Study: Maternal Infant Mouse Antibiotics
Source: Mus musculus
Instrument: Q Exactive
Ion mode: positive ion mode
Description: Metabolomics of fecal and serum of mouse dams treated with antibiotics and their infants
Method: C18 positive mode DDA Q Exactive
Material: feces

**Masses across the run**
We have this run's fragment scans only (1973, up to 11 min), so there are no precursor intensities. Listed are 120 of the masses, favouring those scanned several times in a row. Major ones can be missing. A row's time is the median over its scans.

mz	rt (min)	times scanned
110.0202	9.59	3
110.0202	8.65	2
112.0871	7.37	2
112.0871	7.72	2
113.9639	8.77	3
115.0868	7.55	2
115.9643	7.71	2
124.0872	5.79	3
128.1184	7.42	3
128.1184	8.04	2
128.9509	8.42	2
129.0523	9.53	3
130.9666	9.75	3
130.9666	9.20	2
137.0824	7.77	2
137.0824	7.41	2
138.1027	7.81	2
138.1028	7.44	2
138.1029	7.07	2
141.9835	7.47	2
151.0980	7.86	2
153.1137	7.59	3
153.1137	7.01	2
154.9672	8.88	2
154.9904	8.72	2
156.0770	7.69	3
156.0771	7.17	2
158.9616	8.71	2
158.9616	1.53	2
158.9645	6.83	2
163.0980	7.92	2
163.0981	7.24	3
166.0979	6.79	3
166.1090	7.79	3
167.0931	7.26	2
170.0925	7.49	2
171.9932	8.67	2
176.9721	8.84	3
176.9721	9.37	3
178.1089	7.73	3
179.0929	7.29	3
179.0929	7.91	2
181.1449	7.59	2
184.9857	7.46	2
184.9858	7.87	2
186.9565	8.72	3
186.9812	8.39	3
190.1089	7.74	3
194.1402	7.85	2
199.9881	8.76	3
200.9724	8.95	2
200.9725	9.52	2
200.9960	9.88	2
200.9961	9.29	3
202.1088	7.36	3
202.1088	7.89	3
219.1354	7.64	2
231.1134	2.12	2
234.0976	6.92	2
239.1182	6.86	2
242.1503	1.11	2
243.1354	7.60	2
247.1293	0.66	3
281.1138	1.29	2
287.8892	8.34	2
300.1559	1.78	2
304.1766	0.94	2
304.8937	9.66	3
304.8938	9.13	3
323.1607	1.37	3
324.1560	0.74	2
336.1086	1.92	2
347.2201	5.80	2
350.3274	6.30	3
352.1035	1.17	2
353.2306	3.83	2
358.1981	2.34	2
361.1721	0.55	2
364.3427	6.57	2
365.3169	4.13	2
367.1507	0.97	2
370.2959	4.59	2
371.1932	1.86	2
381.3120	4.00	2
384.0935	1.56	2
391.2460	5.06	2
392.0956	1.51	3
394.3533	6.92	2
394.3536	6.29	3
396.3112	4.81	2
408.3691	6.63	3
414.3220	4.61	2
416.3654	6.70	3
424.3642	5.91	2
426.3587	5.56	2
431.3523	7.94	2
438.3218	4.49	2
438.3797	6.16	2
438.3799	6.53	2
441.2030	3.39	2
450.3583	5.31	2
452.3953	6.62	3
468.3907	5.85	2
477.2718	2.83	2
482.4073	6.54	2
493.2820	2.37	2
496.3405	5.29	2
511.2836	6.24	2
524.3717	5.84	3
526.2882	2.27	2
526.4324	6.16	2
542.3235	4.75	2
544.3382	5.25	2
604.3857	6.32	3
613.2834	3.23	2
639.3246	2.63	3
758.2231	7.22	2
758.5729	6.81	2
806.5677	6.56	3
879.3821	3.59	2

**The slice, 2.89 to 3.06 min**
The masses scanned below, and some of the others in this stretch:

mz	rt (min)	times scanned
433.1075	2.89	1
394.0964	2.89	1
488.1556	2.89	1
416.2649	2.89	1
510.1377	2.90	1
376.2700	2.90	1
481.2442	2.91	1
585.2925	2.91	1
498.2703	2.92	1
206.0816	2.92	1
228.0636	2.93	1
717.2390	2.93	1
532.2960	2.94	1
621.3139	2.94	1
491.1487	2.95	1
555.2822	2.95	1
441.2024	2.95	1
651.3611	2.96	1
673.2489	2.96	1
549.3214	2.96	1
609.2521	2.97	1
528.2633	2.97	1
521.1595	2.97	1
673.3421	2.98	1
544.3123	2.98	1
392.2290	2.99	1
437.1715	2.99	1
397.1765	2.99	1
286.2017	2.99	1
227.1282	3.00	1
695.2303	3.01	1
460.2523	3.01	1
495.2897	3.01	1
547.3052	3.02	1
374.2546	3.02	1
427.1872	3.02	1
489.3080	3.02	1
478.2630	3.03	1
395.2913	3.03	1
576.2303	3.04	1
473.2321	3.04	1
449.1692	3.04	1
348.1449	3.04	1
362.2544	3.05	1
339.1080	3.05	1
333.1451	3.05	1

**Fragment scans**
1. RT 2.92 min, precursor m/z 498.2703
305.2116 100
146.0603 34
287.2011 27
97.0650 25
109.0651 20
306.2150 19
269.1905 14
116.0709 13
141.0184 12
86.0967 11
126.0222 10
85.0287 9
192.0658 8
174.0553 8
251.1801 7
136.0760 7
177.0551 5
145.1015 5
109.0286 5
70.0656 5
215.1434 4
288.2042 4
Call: Composition C25H40NO9+; not identified further. Likely class: Steroids and steroid derivatives.
Annotated peaks:
m/z 305.2116 C19H29O3+
m/z 287.2011 C19H27O2+
m/z 269.1905 C19H25O+
m/z 251.1801 C19H23+
m/z 215.1434 C15H19O+
m/z 192.0658 C10H10NO3+
m/z 177.0551 C10H9O3+
m/z 174.0553 C10H8NO2+
m/z 145.1015 C11H13+
m/z 141.0184 C6H5O4+
m/z 109.0651 C7H9O+
m/z 109.0286 C6H5O2+
m/z 97.0650 C6H9O+
m/z 85.0287 C4H5O2+

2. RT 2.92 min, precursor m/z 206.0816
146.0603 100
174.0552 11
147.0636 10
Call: C11H12NO3+; most likely C11H11NO3 as [M+H]+. No structure assigned.
Annotated peaks:
m/z 174.0552 C10H8NO2+ (loss of CH4O)
m/z 146.0603 C9H8NO+ (loss of C2H4O2)
Candidates for C11H11NO3 [M+H]+, with the chance of each:
Methyl oxindole-3-acetate, COC(=O)CC1C(=O)Nc2ccccc21: 0.40
none of these: 0.60

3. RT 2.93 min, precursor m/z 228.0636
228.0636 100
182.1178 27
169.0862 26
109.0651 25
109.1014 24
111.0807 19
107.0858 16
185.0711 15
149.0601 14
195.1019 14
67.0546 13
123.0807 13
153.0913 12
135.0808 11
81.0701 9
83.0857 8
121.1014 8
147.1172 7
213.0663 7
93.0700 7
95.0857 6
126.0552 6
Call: Comes out with scan 2, and together they fit one molecule, C11H11NO3, as [M+H]+ there and [M+Na]+ here. That would make the ion C11H11NNaO3+.

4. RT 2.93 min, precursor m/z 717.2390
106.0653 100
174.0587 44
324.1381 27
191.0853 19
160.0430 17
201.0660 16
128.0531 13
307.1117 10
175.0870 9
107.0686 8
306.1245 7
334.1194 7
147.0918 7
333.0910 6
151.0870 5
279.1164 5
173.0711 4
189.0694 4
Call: Tentatively CC1(C)SC(CN(C(=O)O)C(=O)C(NC(=O)C(NC(=O)C(N)c2ccccc2)C2NC(C(=O)O)C(C)(C)S2)c2ccccc2)NC1C(=O)O or a related isomer (C32H40N6O9S2, [M+H]+). Likely class: Carboxylic acids and derivatives.
Annotated peaks:
m/z 175.0870 C10H11N2O+
m/z 174.0587 C7H12NO2S+
m/z 173.0711 C10H9N2O+
m/z 160.0430 C6H10NO2S+
m/z 151.0870 C8H11N2O+
m/z 147.0918 C9H11N2+
m/z 128.0531 C6H10NS+
m/z 106.0653 C7H8N+
Candidates for C32H40N6O9S2 [M+H]+, with the chance of each:
CC1(C)SC(CN(C(=O)O)C(=O)C(NC(=O)C(NC(=O)C(N)c2ccccc2)C2NC(C(=O)O)C(C)(C)S2)c2ccccc2)NC1C(=O)O: 0.40
CC1(C)SC(C(NC(=O)C(NC(=O)C(NC(=O)C(N)c2ccccc2)C2NC(C(=O)O)C(C)(C)S2)c2ccccc2)C(=O)O)NC1C(=O)O: 0.16
none of these: 0.44

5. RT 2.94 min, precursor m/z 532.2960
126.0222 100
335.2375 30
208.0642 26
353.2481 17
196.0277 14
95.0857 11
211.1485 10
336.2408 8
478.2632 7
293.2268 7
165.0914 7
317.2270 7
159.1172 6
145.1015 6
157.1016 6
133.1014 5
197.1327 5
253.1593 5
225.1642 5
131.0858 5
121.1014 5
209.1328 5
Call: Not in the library, but it fragments like (((3a,7a,22S)-3,7,22-trihydroxy-24-oxocholan-24-yl)amino)ethanesulfonic acid (CC(CC(O)C(=O)NCCS(=O)(=O)O)C1CCC2C3C(O)CC4CC(O)CCC4(C)C3CCC12C) offset by +15.9949 = +O. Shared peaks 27, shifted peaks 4. Formula C26H45NO8S, [M+H]+. Treat the relationship as a lead only.
Annotated peaks:
m/z 353.2481 C24H33O2+
m/z 335.2375 C24H31O+
m/z 211.1485 C16H19+
m/z 209.1328 C16H17+
m/z 208.0642 C7H14NO4S+
m/z 196.0277 C5H10NO5S+
m/z 165.0914 C10H13O2+
m/z 159.1172 C12H15+
m/z 157.1016 C12H13+
m/z 145.1015 C11H13+
m/z 133.1014 C10H13+
m/z 131.0858 C10H11+
m/z 126.0222 C2H8NO3S+
m/z 121.1014 C9H13+
m/z 95.0857 C7H11+

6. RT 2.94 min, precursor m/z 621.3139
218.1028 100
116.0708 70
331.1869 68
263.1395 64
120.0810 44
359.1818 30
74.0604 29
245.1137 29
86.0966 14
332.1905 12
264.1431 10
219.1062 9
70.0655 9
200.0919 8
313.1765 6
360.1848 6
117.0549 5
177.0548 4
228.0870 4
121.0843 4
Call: C30H45N4O10+; most likely C30H44N4O10 as [M+H]+. No structure assigned.
Annotated peaks:
m/z 359.1818 C16H27N2O7+
m/z 331.1869 C15H27N2O6+
m/z 313.1765 C15H25N2O5+
m/z 263.1395 C14H19N2O3+
m/z 245.1137 C10H17N2O5+
m/z 228.0870 C10H14NO5+
m/z 218.1028 C9H16NO5+
m/z 200.0919 C9H14NO4+
m/z 177.0548 C10H9O3+
m/z 120.0810 C8H10N+
m/z 117.0549 C5H9O3+
m/z 116.0708 C5H10NO2+
m/z 86.0966 C5H12N+
m/z 74.0604 C3H8NO+
m/z 70.0655 C4H8N+

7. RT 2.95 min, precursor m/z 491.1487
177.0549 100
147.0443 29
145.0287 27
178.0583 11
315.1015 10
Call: C23H27N2O8S+; most likely C23H26N2O8S as [M+H]+. No structure assigned. Likely class: Cinnamic acids and derivatives.
Annotated peaks:
m/z 177.0549 C10H9O3+
m/z 147.0443 C9H7O2+
m/z 145.0287 C9H5O2+
Candidates for C23H26N2O8S [M+H]+, with the chance of each:
COc1cc(C=CC(=O)NCCCCNC(=O)C=Cc2ccc(OS(=O)(=O)O)cc2)ccc1O (in silico): 0.17
COc1cc(C=CC(=O)N(CCCCN)C(=O)C=Cc2ccc(OS(=O)(=O)O)cc2)ccc1O (in silico): 0.03
none of these: 0.80

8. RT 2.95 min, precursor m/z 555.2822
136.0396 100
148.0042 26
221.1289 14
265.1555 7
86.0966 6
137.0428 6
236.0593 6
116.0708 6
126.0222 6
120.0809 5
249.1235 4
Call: Low-mass fragments fit 120.0809 C8H10N+, 116.0708 C5H10NO2+, 86.0966 C5H12N+.

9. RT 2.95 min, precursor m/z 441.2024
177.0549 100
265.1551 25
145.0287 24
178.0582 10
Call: [M+H]+ of Diferuloyl putrescine (C24H28N2O6); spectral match. COc1cc(C=CC(=O)NCCCCNC(=O)C=Cc2ccc(O)c(OC)c2)ccc1O No standard was run, so an isomer is possible.
Annotated peaks:
m/z 265.1551 C14H21N2O3+ (piece *NCCCCNC(=O)C=Cc1ccc(O)c(OC)c1)
m/z 177.0549 C10H9O3+ feruloyl acylium
m/z 145.0287 C9H5O2+

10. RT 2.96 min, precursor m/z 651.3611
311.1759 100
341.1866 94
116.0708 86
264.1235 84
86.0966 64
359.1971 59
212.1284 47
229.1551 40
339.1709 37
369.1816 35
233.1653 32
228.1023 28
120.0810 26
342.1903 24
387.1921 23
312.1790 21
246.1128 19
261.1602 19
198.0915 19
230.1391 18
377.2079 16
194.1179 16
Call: Best ion formula, uncertain: C32H51N4O10+.
Annotated peaks:
m/z 387.1921 C21H27N2O5+
m/z 377.2079 C20H29N2O5+
m/z 369.1816 C21H25N2O4+
m/z 359.1971 C20H27N2O4+
m/z 341.1866 C20H25N2O3+
m/z 339.1709 C20H23N2O3+
m/z 311.1759 C19H23N2O2+
m/z 264.1235 C14H18NO4+
m/z 261.1602 C15H21N2O2+
m/z 246.1128 C14H16NO3+
m/z 233.1653 C14H21N2O+
m/z 230.1391 C11H20NO4+
m/z 229.1551 C11H21N2O3+
m/z 228.1023 C14H14NO2+
m/z 212.1284 C11H18NO3+
m/z 198.0915 C13H12NO+
m/z 194.1179 C11H16NO2+
m/z 120.0810 C8H10N+
m/z 116.0708 C5H10NO2+
m/z 86.0966 C5H12N+

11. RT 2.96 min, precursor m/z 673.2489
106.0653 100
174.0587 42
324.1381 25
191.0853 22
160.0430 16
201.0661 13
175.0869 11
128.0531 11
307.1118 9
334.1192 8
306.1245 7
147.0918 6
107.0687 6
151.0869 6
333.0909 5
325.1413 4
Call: Tentatively CC1(C)SC(CNC(=O)C(NC(=O)C(NC(=O)C(N)c2ccccc2)C2NC(C(=O)O)C(C)(C)S2)c2ccccc2)NC1C(=O)O or a related isomer (C31H40N6O7S2, [M+H]+). Likely class: Carboxylic acids and derivatives.
Annotated peaks:
m/z 175.0869 C10H11N2O+
m/z 174.0587 C7H12NO2S+
m/z 160.0430 C6H10NO2S+
m/z 151.0869 C8H11N2O+
m/z 147.0918 C9H11N2+
m/z 128.0531 C6H10NS+
m/z 106.0653 C7H8N+
Candidates for C31H40N6O7S2 [M+H]+, with the chance of each:
CC1(C)SC(CNC(=O)C(NC(=O)C(NC(=O)C(N)c2ccccc2)C2NC(C(=O)O)C(C)(C)S2)c2ccccc2)NC1C(=O)O: 0.41
none of these: 0.59

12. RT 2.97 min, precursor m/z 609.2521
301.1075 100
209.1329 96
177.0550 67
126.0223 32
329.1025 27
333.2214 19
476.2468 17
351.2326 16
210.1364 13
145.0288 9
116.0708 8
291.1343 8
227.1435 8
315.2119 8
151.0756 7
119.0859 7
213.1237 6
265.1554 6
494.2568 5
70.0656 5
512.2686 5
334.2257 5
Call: C26H45N2O10S2+; most likely C26H41NO10S2 as [M+NH4]+. No structure assigned. Likely class: Steroids and steroid derivatives. This scan alone may not settle the call.
Annotated peaks:
m/z 512.2686 C26H42NO7S+ (loss of H3NO3S)
m/z 315.2119 C24H27+
m/z 291.1343 C15H19N2O4+
m/z 265.1554 C14H21N2O3+
m/z 227.1435 C16H19O+
m/z 213.1237 C10H17N2O3+
m/z 177.0550 C10H9O3+
m/z 151.0756 C9H11O2+
m/z 145.0288 C9H5O2+
m/z 126.0223 C2H8NO3S+
m/z 119.0859 C9H11+
m/z 116.0708 C5H10NO2+
m/z 70.0656 C4H8N+

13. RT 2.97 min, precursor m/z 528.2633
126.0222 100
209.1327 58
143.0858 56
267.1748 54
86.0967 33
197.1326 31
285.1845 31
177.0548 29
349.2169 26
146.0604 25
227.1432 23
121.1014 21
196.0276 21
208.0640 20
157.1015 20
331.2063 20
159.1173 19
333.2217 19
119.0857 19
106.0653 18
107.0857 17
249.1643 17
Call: Best ion formula, uncertain: C26H42NO8S+. Likely class: Steroids and steroid derivatives.
Annotated peaks:
m/z 349.2169 C24H29O2+
m/z 333.2217 C24H29O+
m/z 331.2063 C24H27O+
m/z 285.1845 C19H25O2+
m/z 267.1748 C19H23O+
m/z 249.1643 C19H21+
m/z 227.1432 C16H19O+
m/z 209.1327 C16H17+
m/z 208.0640 C7H14NO4S+
m/z 197.1326 C15H17+
m/z 196.0276 C5H10NO5S+
m/z 177.0548 C10H9O3+
m/z 159.1173 C12H15+
m/z 157.1015 C12H13+
m/z 146.0604 C9H8NO+
m/z 143.0858 C11H11+
m/z 126.0222 C2H8NO3S+
m/z 121.1014 C9H13+
m/z 119.0857 C9H11+
m/z 107.0857 C8H11+
m/z 106.0653 C7H8N+
m/z 86.0967 C5H12N+

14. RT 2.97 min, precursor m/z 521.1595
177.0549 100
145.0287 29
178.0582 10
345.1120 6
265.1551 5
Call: C24H29N2O9S+; most likely C24H28N2O9S as [M+H]+. No structure assigned. Likely class: Cinnamic acids and derivatives.
Annotated peaks:
m/z 265.1551 C14H21N2O3+
m/z 177.0549 C10H9O3+
m/z 145.0287 C9H5O2+
Candidates for C24H28N2O9S [M+H]+, with the chance of each:
COc1cc(C=CC(=O)NCCCCNC(=O)C=Cc2ccc(OS(=O)(=O)O)c(OC)c2)ccc1O (in silico): 0.14
none of these: 0.86

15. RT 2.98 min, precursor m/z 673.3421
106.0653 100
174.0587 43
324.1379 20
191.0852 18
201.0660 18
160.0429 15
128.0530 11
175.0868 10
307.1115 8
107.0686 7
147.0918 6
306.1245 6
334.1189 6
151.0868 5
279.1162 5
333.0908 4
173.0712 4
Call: Best ion formula, uncertain: C32H50N4NaO10+. Another ion of the same compound would help confirm this.
Annotated peaks:
m/z 334.1189 C19H16N3O3+
m/z 306.1245 C18H16N3O2+
m/z 279.1162 C8H20N2NaO7+
m/z 201.0660 C11H9N2O2+
m/z 191.0852 C15H11+
m/z 175.0868 C10H11N2O+
m/z 173.0712 C10H9N2O+
m/z 151.0868 C8H11N2O+
m/z 147.0918 C9H11N2+
m/z 106.0653 C7H8N+

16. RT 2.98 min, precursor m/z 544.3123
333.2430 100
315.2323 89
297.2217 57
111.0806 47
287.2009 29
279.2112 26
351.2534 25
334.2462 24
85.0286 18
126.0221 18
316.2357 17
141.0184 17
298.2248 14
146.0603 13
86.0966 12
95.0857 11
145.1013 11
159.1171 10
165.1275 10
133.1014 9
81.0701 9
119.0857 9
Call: C27H46NO10+; most likely C27H42O10 as [M+NH4]+. No structure assigned. Likely class: Steroids and steroid derivatives.
Annotated peaks:
m/z 351.2534 C21H35O4+
m/z 333.2430 C21H33O3+
m/z 315.2323 C21H31O2+
m/z 297.2217 C21H29O+
m/z 287.2009 C19H27O2+
m/z 279.2112 C21H27+
m/z 165.1275 C11H17O+
m/z 159.1171 C12H15+
m/z 145.1013 C11H13+
m/z 141.0184 C6H5O4+
m/z 133.1014 C10H13+
m/z 119.0857 C9H11+
m/z 111.0806 C7H11O+
m/z 95.0857 C7H11+
m/z 85.0286 C4H5O2+
m/z 81.0701 C6H9+

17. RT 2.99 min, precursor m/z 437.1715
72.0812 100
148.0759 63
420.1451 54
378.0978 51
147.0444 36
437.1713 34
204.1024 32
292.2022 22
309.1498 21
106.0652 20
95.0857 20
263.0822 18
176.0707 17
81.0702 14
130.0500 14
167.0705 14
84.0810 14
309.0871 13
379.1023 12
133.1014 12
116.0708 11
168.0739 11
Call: Best ion formula, uncertain: C24H25N2O6+. This scan alone may not settle the call.
Annotated peaks:
m/z 437.1713 C24H25N2O6+ (precursor)
m/z 420.1451 C24H22NO6+ (loss of NH3)
m/z 378.0978 C21H16NO6+ (loss of C3H9N)
m/z 309.1498 C20H21O3+
m/z 309.0871 C17H13N2O4+
m/z 263.0822 C16H11N2O2+
m/z 204.1024 C12H14NO2+
m/z 176.0707 C10H10NO2+
m/z 167.0705 C9H11O3+
m/z 148.0759 C9H10NO+
m/z 147.0444 C9H7O2+
m/z 133.1014 C10H13+
m/z 130.0500 C5H8NO3+
m/z 116.0708 C5H10NO2+
m/z 106.0652 C7H8N+
m/z 95.0857 C7H11+
m/z 84.0810 C5H10N+
m/z 81.0702 C6H9+
m/z 72.0812 C4H10N+

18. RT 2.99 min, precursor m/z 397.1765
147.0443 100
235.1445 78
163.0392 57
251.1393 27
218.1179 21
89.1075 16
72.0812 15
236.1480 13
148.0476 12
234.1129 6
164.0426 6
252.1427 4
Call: [M+H]+ of C22H24N2O5, probably O=C(C=Cc1ccc(O)cc1)NCCCCNC(=O)C=Cc1ccc(O)c(O)c1.
Annotated peaks:
m/z 251.1393 C13H19N2O3+ (piece *NCCCCNC(=O)C=Cc1ccc(O)c(O)c1)
m/z 235.1445 C13H19N2O2+ (piece *NCCCCNC(=O)C=Cc1ccc(O)cc1)
m/z 234.1129 C13H16NO3+ (piece *CCCCNC(=O)C=Cc1ccc(O)c(O)c1)
m/z 218.1179 C13H16NO2+ (piece *CCCCNC(=O)C=Cc1ccc(O)cc1)
m/z 163.0392 C9H7O3+ caffeoyl acylium
m/z 147.0443 C9H7O2+ coumaroyl acylium
m/z 89.1075 C4H13N2+
m/z 72.0812 C4H10N+
Candidates for C22H24N2O5 [M+H]+, with the chance of each:
O=C(C=Cc1ccc(O)cc1)NCCCCNC(=O)C=Cc1ccc(O)c(O)c1: 0.75
none of these: 0.25

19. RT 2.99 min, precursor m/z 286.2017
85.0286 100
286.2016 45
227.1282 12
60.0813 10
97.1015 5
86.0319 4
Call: Composition C15H28NO4+; not identified further. Likely class: Fatty Acyls.
Annotated peaks:
m/z 286.2016 C15H28NO4+ (precursor)
m/z 227.1282 C12H19O4+ (loss of C3H9N)
m/z 97.1015 C7H13+
m/z 85.0286 C4H5O2+
m/z 60.0813 C3H10N+

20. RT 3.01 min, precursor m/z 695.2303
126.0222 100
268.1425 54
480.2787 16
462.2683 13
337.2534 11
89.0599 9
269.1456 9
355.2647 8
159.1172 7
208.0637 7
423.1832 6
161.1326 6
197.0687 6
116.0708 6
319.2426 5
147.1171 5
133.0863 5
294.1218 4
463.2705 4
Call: Appears at about the same time as scan 11, and the two masses fit one molecule, C31H40N6O7S2, as [M+H]+ there and [M+Na]+ here. Tentatively CC1(C)SC(CNC(=O)C(NC(=O)C(NC(=O)C(N)c2ccccc2)C2NC(C(=O)O)C(C)(C)S2)c2ccccc2)NC1C(=O)O or a related isomer (C31H40N6O7S2, [M+Na]+). Likely class: Carboxylic acids and derivatives. Another ion of the same compound would help confirm this.
Annotated peaks:
m/z 268.1425 C14H19N3NaO+
m/z 197.0687 C10H10N2NaO+
m/z 161.1326 C12H17+
m/z 159.1172 C12H15+
m/z 147.1171 C11H15+
m/z 126.0222 C2H8NO3S+
m/z 116.0708 C5H10NO2+

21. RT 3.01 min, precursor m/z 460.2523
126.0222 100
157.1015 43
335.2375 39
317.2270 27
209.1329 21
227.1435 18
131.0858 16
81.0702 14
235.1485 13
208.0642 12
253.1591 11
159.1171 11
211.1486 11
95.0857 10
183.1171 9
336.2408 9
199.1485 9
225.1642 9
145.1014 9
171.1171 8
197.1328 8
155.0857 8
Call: Best ion formula, uncertain: C26H38NO4S+.
Annotated peaks:
m/z 335.2375 C24H31O+
m/z 317.2270 C24H29+
m/z 253.1591 C18H21O+
m/z 235.1485 C18H19+
m/z 227.1435 C16H19O+
m/z 225.1642 C17H21+
m/z 211.1486 C16H19+
m/z 209.1329 C16H17+
m/z 208.0642 C7H14NO4S+
m/z 199.1485 C15H19+
m/z 197.1328 C15H17+
m/z 183.1171 C14H15+
m/z 171.1171 C13H15+
m/z 159.1171 C12H15+
m/z 157.1015 C12H13+
m/z 155.0857 C12H11+
m/z 145.1014 C11H13+
m/z 131.0858 C10H11+
m/z 126.0222 C2H8NO3S+
m/z 95.0857 C7H11+
m/z 81.0702 C6H9+

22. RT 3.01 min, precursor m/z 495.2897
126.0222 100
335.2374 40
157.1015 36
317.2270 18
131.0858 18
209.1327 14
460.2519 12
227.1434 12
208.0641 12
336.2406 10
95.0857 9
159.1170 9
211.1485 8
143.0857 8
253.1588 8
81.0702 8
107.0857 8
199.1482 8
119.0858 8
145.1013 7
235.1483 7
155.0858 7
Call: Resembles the [M+NH4]+ spectrum of (((3b)-3-hydroxy-24-oxocholan-5-en-24-yl)amino)ethanesulfonic acid (CC(CCC(=O)NCCS(=O)(=O)O)C1CCC2C3CC=C4CC(O)CCC4(C)C3CCC12C, m/z 499.3200); the precursor differs by -H4. (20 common, 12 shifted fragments) Formula C26H39NO5S, [M+NH4]+. Treat the relationship as a lead only.
Annotated peaks:
m/z 211.1485 C16H19+
m/z 208.0641 C7H14NO4S+
m/z 199.1482 C15H19+
m/z 159.1170 C12H15+
m/z 157.1015 C12H13+
m/z 155.0858 C12H11+
m/z 145.1013 C11H13+
m/z 143.0857 C11H11+
m/z 131.0858 C10H11+
m/z 126.0222 C2H8NO3S+
m/z 119.0858 C9H11+
m/z 107.0857 C8H11+
m/z 95.0857 C7H11+
m/z 81.0702 C6H9+

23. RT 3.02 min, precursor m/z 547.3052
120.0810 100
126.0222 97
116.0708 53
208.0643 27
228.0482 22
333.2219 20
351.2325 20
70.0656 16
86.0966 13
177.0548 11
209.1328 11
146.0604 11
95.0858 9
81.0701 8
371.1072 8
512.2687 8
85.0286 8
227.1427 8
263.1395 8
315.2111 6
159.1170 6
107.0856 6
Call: Best ion formula, uncertain: C26H47N2O8S+.
Annotated peaks:
m/z 512.2687 C26H42NO7S+ (loss of H2O + NH3)
m/z 315.2111 C16H31N2O2S+
m/z 263.1395 C14H19N2O3+
m/z 228.0482 C13H10NOS+
m/z 227.1427 C16H19O+
m/z 208.0643 C7H14NO4S+
m/z 177.0548 C10H9O3+
m/z 159.1170 C12H15+
m/z 146.0604 C9H8NO+
m/z 126.0222 C2H8NO3S+
m/z 120.0810 C8H10N+
m/z 116.0708 C5H10NO2+
m/z 107.0856 C8H11+
m/z 95.0858 C7H11+
m/z 86.0966 C5H12N+
m/z 85.0286 C4H5O2+
m/z 81.0701 C6H9+
m/z 70.0656 C4H8N+
Candidates for C26H43NO8S [M+NH4]+, with the chance of each:
CC(C=CC(=O)NCCS(=O)(=O)O)C1CCC2C3C(O)C(O)C4CC(O)CCC4(C)C3CC(O)C12C: 0.14
none of these: 0.86

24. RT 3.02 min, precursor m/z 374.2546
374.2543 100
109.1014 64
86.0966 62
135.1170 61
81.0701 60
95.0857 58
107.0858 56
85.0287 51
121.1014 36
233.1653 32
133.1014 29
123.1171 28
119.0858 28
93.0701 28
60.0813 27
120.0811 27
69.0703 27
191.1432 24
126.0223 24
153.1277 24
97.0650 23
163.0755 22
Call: C19H36NO6+; most likely C19H35NO6 as [M+H]+. No structure assigned. Likely class: Fatty Acyls. This scan alone may not settle the call.
Annotated peaks:
m/z 374.2543 C19H36NO6+ (precursor)
m/z 191.1432 C13H19O+
m/z 163.0755 C10H11O2+
m/z 153.1277 C10H17O+
m/z 135.1170 C10H15+
m/z 133.1014 C10H13+
m/z 123.1171 C9H15+
m/z 121.1014 C9H13+
m/z 120.0811 C8H10N+
m/z 119.0858 C9H11+
m/z 109.1014 C8H13+
m/z 107.0858 C8H11+
m/z 97.0650 C6H9O+
m/z 95.0857 C7H11+
m/z 93.0701 C7H9+
m/z 86.0966 C5H12N+
m/z 85.0287 C4H5O2+
m/z 81.0701 C6H9+
m/z 69.0703 C5H9+
m/z 60.0813 C3H10N+

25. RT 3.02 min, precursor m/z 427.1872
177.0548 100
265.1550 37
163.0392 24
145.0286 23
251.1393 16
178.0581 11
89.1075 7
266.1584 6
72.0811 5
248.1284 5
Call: C23H27N2O6+; most likely C23H26N2O6 as [M+H]+. No structure assigned. Likely class: Phenols.
Annotated peaks:
m/z 265.1550 C14H21N2O3+
m/z 251.1393 C13H19N2O3+
m/z 248.1284 C14H18NO3+
m/z 177.0548 C10H9O3+
m/z 163.0392 C9H7O3+
m/z 145.0286 C9H5O2+
m/z 89.1075 C4H13N2+
m/z 72.0811 C4H10N+
Candidates for C23H26N2O6 [M+H]+, with the chance of each:
COc1cc(C=CC(=O)NCCCCNC(=O)C=Cc2ccc(O)c(O)c2)ccc1O (in silico): 0.20
none of these: 0.80

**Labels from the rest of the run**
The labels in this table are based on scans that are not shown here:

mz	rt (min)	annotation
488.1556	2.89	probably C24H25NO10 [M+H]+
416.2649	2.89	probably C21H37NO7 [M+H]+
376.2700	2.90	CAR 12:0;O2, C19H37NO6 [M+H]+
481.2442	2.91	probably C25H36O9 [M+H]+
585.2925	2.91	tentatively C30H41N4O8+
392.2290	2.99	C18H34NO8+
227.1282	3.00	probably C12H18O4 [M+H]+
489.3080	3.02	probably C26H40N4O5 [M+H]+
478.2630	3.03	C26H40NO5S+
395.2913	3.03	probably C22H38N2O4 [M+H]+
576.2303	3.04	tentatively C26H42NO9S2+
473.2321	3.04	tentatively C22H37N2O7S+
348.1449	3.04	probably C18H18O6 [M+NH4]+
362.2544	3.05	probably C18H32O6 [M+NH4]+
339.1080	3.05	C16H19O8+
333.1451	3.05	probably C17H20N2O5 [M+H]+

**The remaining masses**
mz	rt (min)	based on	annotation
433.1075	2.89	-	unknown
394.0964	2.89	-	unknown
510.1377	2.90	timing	probably [M+Na]+ of the molecule that gives 488.1556 (C24H25NO10)
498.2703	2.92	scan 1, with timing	probably [M+NH4]+ of the molecule that gives 481.2442 (C25H36O9)
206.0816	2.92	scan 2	probably C11H11NO3 [M+H]+
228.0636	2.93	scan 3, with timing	probably [M+Na]+ of the molecule that gives 206.0816 (C11H11NO3)
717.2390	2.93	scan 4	tentatively CC1(C)SC(CN(C(=O)O)C(=O)C(NC(=O)C(NC(=O)C(N)c2ccccc2)C2NC(C(=O)O)C(C)(C)S2)c2ccccc2)NC1C(=O)O or an isomer, C32H40N6O9S2 [M+H]+
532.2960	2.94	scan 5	probably C26H45NO8S [M+H]+
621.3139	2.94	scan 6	probably C30H44N4O10 [M+H]+
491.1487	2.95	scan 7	probably C23H26N2O8S [M+H]+
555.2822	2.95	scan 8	unknown
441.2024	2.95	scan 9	putatively Diferuloyl putrescine, C24H28N2O6 [M+H]+
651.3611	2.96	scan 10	tentatively C32H51N4O10+
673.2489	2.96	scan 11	tentatively CC1(C)SC(CNC(=O)C(NC(=O)C(NC(=O)C(N)c2ccccc2)C2NC(C(=O)O)C(C)(C)S2)c2ccccc2)NC1C(=O)O or an isomer, C31H40N6O7S2 [M+H]+
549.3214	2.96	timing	probably [M+NH4]+ of the molecule that gives 532.2960 (C26H45NO8S)
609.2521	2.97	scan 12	probably C26H41NO10S2 [M+NH4]+
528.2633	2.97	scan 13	tentatively C26H42NO8S+
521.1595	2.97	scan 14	probably C24H28N2O9S [M+H]+
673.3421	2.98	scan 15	tentatively C32H50N4NaO10+
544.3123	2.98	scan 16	probably C27H42O10 [M+NH4]+
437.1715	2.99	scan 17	tentatively C24H25N2O6+
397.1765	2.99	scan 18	likely O=C(C=Cc1ccc(O)cc1)NCCCCNC(=O)C=Cc1ccc(O)c(O)c1, C22H24N2O5 [M+H]+
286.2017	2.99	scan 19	C15H28NO4+
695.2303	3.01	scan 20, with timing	probably [M+Na]+ of the molecule that gives 673.2489 (C31H40N6O7S2)
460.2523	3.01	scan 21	tentatively C26H38NO4S+
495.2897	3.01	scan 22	probably C26H39NO5S [M+NH4]+
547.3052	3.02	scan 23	tentatively C26H47N2O8S+
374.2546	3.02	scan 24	probably C19H35NO6 [M+H]+
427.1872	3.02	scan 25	probably C23H26N2O6 [M+H]+
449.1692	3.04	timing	probably [M+Na]+ of the molecule that gives 427.1872 (C23H26N2O6)

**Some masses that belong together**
- At 2.89 min, 2 masses probably come from one molecule, C24H25NO10: 488.1556 [M+H]+ and 510.1377 [M+Na]+.
- At 2.91 min, 2 masses probably come from one molecule, C25H36O9: 481.2442 [M+H]+ and 498.2703 [M+NH4]+.
- At 2.92 min, 2 masses probably come from one molecule, C11H11NO3: 206.0816 [M+H]+ and 228.0636 [M+Na]+.
- At 2.94 min, 2 masses probably come from one molecule, C26H45NO8S: 532.2960 [M+H]+ and 549.3214 [M+NH4]+.
- At 2.96 min, 2 masses probably come from one molecule, tentatively CC1(C)SC(CNC(=O)C(NC(=O)C(NC(=O)C(N)c2ccccc2)C2NC(C(=O)O)C(C)(C)S2)c2ccccc2)NC1C(=O)O or an isomer (C31H40N6O7S2): 673.2489 [M+H]+ and 695.2303 [M+Na]+.
- At 3.02 min, 2 masses probably come from one molecule, C23H26N2O6: 427.1872 [M+H]+ and 449.1692 [M+Na]+.